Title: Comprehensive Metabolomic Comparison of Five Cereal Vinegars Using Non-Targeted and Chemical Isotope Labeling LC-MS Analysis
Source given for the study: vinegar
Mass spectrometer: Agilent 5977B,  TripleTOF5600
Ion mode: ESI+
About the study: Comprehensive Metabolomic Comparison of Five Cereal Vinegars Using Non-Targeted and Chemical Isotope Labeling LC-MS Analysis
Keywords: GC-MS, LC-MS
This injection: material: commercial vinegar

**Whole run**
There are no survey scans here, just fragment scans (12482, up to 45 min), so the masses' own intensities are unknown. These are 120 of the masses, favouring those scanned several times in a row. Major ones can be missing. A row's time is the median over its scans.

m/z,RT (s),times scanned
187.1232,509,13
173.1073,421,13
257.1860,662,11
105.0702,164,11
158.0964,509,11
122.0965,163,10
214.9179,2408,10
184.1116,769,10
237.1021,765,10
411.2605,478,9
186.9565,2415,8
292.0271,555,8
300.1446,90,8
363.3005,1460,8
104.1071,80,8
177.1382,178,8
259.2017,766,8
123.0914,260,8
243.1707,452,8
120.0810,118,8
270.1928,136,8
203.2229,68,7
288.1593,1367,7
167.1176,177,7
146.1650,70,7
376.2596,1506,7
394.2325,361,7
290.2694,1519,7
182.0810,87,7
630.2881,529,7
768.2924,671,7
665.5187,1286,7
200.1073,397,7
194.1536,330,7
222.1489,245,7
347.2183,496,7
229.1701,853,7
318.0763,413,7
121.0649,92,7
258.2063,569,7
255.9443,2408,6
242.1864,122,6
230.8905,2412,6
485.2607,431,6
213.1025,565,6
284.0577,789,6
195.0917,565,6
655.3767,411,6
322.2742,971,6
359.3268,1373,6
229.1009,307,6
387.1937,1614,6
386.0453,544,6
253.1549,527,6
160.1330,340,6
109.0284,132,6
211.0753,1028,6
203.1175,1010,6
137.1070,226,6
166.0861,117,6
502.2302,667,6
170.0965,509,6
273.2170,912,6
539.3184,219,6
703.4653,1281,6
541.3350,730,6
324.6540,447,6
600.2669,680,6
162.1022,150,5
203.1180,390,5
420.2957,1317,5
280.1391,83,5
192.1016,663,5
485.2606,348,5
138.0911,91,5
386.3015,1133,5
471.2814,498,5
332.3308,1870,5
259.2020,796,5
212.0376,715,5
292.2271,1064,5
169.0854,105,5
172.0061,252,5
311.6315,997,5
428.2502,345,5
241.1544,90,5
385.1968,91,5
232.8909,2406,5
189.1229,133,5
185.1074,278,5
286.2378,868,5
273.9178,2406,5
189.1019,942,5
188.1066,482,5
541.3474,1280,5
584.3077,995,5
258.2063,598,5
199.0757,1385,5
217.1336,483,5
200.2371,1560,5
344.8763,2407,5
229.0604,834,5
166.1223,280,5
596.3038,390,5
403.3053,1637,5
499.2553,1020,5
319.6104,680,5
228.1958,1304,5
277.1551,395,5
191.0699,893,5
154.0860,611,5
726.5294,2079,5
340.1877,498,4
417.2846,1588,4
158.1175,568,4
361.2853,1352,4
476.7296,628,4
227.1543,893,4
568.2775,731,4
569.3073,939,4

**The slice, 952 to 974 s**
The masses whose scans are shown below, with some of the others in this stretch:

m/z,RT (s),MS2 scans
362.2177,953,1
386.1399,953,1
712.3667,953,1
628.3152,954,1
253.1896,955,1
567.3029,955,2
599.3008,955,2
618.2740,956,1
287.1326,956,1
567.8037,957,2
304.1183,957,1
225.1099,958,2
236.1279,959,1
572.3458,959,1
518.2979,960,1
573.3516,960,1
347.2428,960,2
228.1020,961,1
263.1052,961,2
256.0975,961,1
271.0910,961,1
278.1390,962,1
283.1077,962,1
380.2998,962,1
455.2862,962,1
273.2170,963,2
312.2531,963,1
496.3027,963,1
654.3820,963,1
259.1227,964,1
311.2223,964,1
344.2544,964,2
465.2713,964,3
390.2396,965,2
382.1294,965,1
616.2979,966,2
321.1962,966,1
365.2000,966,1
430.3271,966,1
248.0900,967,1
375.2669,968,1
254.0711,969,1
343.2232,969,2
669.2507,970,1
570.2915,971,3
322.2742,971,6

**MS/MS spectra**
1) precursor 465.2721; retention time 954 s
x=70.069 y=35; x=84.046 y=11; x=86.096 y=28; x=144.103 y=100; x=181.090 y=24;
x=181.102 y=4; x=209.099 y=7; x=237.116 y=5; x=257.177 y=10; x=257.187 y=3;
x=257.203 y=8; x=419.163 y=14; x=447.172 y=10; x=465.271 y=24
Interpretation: Fragments with one fitting formula: 86.096 C5H12N+, 84.046 C4H6NO+. Possible markers: 86.096 (leucine or isoleucine immonium).

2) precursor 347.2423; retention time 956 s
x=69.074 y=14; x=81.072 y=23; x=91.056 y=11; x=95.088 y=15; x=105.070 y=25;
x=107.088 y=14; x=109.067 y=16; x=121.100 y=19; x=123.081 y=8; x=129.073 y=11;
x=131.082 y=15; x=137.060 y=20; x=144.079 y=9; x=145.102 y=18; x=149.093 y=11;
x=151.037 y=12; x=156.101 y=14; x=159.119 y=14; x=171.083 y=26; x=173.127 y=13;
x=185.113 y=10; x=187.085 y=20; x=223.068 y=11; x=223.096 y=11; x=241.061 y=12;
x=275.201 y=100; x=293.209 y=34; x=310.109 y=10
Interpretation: Tentative composition C18H35O6+.

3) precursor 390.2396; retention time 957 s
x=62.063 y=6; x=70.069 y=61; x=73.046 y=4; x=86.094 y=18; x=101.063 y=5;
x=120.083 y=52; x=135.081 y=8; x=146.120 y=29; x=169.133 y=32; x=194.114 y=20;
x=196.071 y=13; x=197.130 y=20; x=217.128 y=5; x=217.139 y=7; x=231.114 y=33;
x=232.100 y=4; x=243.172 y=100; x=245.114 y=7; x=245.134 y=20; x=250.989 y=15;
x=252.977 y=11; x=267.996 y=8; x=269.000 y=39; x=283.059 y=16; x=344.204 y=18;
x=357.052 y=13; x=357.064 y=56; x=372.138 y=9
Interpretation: Tentative composition C21H32N3O4+. Some main peaks are unassigned, so the spectrum may be mixed.

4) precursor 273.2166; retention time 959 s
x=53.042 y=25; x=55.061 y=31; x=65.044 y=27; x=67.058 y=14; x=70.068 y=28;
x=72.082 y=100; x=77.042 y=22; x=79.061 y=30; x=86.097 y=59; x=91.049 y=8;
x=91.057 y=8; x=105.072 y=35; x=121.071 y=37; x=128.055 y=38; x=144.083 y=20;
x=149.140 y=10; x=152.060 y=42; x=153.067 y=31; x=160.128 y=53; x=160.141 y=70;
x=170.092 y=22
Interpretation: Fragments with one fitting formula: 86.097 C5H12N+. Possible markers: 86.097 (leucine or isoleucine immonium).

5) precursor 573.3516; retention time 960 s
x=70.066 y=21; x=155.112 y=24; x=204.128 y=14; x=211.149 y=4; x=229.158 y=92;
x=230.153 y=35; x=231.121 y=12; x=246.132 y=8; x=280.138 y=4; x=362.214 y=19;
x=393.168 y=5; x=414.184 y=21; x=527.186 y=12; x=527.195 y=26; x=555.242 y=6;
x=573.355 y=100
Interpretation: Likely formula C27H49N5O6S ([M+H]+, ion C27H50N5O6S+). The selected precursor is its M+1 isotope peak. (p = 0.87)

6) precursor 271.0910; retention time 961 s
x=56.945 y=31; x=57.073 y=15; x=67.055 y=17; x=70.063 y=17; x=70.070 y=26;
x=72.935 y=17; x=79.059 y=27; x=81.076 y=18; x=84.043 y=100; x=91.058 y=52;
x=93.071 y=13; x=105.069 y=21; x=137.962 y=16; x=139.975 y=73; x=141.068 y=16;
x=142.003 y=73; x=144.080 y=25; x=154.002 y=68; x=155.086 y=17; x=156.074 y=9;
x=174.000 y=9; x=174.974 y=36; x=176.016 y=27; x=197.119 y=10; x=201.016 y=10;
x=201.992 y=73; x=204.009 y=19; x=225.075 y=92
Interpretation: Fragments with one fitting formula: 155.086 C12H11+, 93.071 C7H9+, 67.055 C5H7+.

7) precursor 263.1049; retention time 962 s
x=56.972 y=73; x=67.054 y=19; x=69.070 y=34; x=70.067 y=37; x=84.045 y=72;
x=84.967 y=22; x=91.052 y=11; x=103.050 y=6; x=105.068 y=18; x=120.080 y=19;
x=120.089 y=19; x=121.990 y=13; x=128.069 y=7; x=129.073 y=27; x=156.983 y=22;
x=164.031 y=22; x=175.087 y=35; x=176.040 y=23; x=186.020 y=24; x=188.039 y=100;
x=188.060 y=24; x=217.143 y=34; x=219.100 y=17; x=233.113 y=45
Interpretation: Fragments with one fitting formula: 103.050 C3H7N2O2+, 84.045 C4H6NO+, 69.070 C5H9+, 67.054 C5H7+. Possible markers: 84.045 (glutamate or glutamine fragment).

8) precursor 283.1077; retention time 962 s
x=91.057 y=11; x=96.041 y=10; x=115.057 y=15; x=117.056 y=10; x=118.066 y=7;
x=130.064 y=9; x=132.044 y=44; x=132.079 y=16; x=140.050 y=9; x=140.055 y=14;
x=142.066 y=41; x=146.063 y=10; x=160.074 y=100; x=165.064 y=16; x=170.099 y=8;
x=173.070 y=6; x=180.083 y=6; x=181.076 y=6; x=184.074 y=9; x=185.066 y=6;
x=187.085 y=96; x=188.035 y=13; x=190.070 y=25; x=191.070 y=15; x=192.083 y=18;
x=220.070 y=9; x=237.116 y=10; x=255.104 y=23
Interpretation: Tentative composition C16H15N2O3+.

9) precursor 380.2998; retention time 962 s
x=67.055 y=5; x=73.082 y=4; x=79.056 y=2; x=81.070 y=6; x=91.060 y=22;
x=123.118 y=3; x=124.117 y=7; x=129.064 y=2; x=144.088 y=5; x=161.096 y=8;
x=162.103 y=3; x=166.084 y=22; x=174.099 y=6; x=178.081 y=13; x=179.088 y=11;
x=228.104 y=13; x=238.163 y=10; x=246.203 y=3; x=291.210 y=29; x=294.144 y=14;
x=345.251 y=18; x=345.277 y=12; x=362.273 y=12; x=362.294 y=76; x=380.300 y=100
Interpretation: Fragments with one fitting formula: 81.070 C6H9+, 67.055 C5H7+.

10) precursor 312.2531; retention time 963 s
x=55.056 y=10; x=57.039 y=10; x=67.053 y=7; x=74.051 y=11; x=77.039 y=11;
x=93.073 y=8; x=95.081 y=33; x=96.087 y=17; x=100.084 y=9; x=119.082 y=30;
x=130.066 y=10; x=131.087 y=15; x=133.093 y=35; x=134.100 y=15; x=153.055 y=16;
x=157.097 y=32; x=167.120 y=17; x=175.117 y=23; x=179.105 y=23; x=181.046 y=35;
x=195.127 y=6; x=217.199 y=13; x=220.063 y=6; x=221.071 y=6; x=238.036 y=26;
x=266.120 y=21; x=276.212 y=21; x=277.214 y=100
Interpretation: Tentative composition C18H34NO3+. Some main peaks are unassigned, so the spectrum may be mixed.

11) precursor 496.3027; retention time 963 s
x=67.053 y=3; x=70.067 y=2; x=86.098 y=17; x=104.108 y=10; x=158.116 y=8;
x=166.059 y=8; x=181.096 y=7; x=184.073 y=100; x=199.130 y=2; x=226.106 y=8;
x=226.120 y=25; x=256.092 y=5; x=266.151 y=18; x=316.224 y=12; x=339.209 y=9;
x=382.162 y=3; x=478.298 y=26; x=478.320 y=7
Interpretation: Likely formula C23H46NO8P ([M+H]+, ion C23H47NO8P+). (p = 0.72).
Annotated peaks: 266.151 C11H25NO4P+ | 226.120 C8H21NO4P+ | 184.073 C5H15NO4P+ | 104.108 C5H14NO+ | 86.098 C5H12N+

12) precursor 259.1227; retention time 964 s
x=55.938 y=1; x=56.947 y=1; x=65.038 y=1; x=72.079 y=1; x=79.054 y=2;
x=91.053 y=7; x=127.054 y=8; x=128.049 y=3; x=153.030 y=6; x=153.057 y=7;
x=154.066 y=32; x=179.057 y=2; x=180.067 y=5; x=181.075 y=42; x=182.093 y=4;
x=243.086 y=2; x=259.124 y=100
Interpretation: Ion formula C18H15N2+; adduct and structure open. This scan alone may not settle the call.

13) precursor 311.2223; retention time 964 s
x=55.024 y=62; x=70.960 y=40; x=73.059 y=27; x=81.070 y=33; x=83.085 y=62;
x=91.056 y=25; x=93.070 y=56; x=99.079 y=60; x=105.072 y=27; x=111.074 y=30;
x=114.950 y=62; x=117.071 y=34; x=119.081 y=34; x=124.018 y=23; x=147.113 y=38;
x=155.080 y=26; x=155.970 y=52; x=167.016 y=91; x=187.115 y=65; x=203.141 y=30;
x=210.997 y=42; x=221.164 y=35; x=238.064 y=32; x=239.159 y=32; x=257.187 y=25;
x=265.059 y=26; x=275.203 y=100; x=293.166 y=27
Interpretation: Tentative composition C18H31O4+. Some main peaks are unassigned, so the spectrum may be mixed.

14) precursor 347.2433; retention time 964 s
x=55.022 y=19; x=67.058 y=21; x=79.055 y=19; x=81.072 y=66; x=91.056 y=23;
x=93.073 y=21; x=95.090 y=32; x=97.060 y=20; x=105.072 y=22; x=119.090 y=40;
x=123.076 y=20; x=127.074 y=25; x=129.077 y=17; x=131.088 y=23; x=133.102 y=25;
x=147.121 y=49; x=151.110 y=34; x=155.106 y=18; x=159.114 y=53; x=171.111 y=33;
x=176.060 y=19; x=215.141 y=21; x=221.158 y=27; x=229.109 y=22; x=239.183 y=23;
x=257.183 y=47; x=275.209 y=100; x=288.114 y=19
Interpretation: Tentative composition C18H35O6+. This scan alone may not settle the call. Some main peaks are unassigned, so the spectrum may be mixed.

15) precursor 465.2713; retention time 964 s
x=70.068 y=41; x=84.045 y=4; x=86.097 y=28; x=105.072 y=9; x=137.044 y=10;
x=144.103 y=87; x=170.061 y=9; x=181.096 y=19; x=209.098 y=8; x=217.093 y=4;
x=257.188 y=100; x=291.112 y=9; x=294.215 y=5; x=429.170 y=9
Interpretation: Fragments with one fitting formula: 144.103 C7H14NO2+, 86.097 C5H12N+. Possible markers: 86.097 (leucine or isoleucine immonium).

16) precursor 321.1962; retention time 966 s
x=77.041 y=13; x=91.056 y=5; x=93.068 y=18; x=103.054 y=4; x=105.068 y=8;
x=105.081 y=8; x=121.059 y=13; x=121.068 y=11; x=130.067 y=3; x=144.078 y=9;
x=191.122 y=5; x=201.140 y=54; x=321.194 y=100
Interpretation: Tentative composition C21H25N2O+.

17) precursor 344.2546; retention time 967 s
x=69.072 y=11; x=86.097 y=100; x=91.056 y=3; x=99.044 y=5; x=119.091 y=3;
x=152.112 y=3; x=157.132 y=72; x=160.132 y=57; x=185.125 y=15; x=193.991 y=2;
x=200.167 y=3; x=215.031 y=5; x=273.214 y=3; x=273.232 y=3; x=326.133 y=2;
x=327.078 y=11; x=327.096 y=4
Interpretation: Ion formula C20H35NNaO2+; adduct and structure open. Another ion of the same compound would help confirm this.

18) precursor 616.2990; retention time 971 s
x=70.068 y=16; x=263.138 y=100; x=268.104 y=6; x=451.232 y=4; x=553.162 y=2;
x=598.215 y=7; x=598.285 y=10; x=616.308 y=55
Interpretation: Ranked ion formulas (unconfirmed): C36H40F2N3O4+, score 0.81; C29H46NO13+, score 0.17. The first would be C36H39F2N3O4 as [M+H]+. Under C36H40F2N3O4+: fragments: 598.285 C36H38F2N3O3+, 263.138 C15H17F2N2+.

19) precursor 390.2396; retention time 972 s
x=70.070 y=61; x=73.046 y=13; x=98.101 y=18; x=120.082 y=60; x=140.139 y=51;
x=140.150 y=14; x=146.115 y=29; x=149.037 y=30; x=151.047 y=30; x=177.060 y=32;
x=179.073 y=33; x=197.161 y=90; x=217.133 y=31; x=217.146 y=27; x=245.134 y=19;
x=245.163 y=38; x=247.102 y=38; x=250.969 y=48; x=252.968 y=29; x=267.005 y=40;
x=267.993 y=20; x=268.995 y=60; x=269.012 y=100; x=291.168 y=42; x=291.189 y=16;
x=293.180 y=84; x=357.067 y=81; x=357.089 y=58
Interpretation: Unknown.

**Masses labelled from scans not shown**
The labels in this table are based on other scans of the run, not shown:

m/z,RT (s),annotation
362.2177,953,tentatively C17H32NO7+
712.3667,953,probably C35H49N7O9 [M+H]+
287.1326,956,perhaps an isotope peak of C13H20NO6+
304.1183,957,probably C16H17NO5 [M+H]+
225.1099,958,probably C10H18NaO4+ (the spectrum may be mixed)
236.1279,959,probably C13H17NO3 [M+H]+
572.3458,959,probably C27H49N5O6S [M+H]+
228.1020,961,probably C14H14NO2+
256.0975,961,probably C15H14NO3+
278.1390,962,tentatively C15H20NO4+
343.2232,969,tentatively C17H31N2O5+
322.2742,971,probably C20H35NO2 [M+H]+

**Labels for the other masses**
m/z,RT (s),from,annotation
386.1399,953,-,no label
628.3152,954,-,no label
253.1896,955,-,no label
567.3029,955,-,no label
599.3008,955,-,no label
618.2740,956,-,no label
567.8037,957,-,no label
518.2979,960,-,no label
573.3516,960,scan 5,perhaps an isotope peak of C27H50N5O6S+
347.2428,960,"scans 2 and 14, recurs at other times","tentatively C18H35O6+ (perhaps background, or a peak's tail)"
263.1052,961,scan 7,no label
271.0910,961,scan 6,no label
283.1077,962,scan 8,tentatively C16H15N2O3+
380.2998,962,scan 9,no label
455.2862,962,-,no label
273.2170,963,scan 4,no label
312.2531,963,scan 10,tentatively C18H34NO3+ (the spectrum may be mixed)
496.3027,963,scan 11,probably C23H46NO8P [M+H]+
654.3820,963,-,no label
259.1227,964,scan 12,probably C18H15N2+
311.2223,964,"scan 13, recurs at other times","tentatively C18H31O4+ (the spectrum may be mixed) (perhaps background, or a peak's tail)"
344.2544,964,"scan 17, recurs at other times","probably C20H35NNaO2+ (perhaps background, or a peak's tail)"
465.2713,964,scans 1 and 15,no label
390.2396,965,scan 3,tentatively C21H32N3O4+ (the spectrum may be mixed)
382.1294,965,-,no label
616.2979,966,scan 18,no label
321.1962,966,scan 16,tentatively C21H25N2O+
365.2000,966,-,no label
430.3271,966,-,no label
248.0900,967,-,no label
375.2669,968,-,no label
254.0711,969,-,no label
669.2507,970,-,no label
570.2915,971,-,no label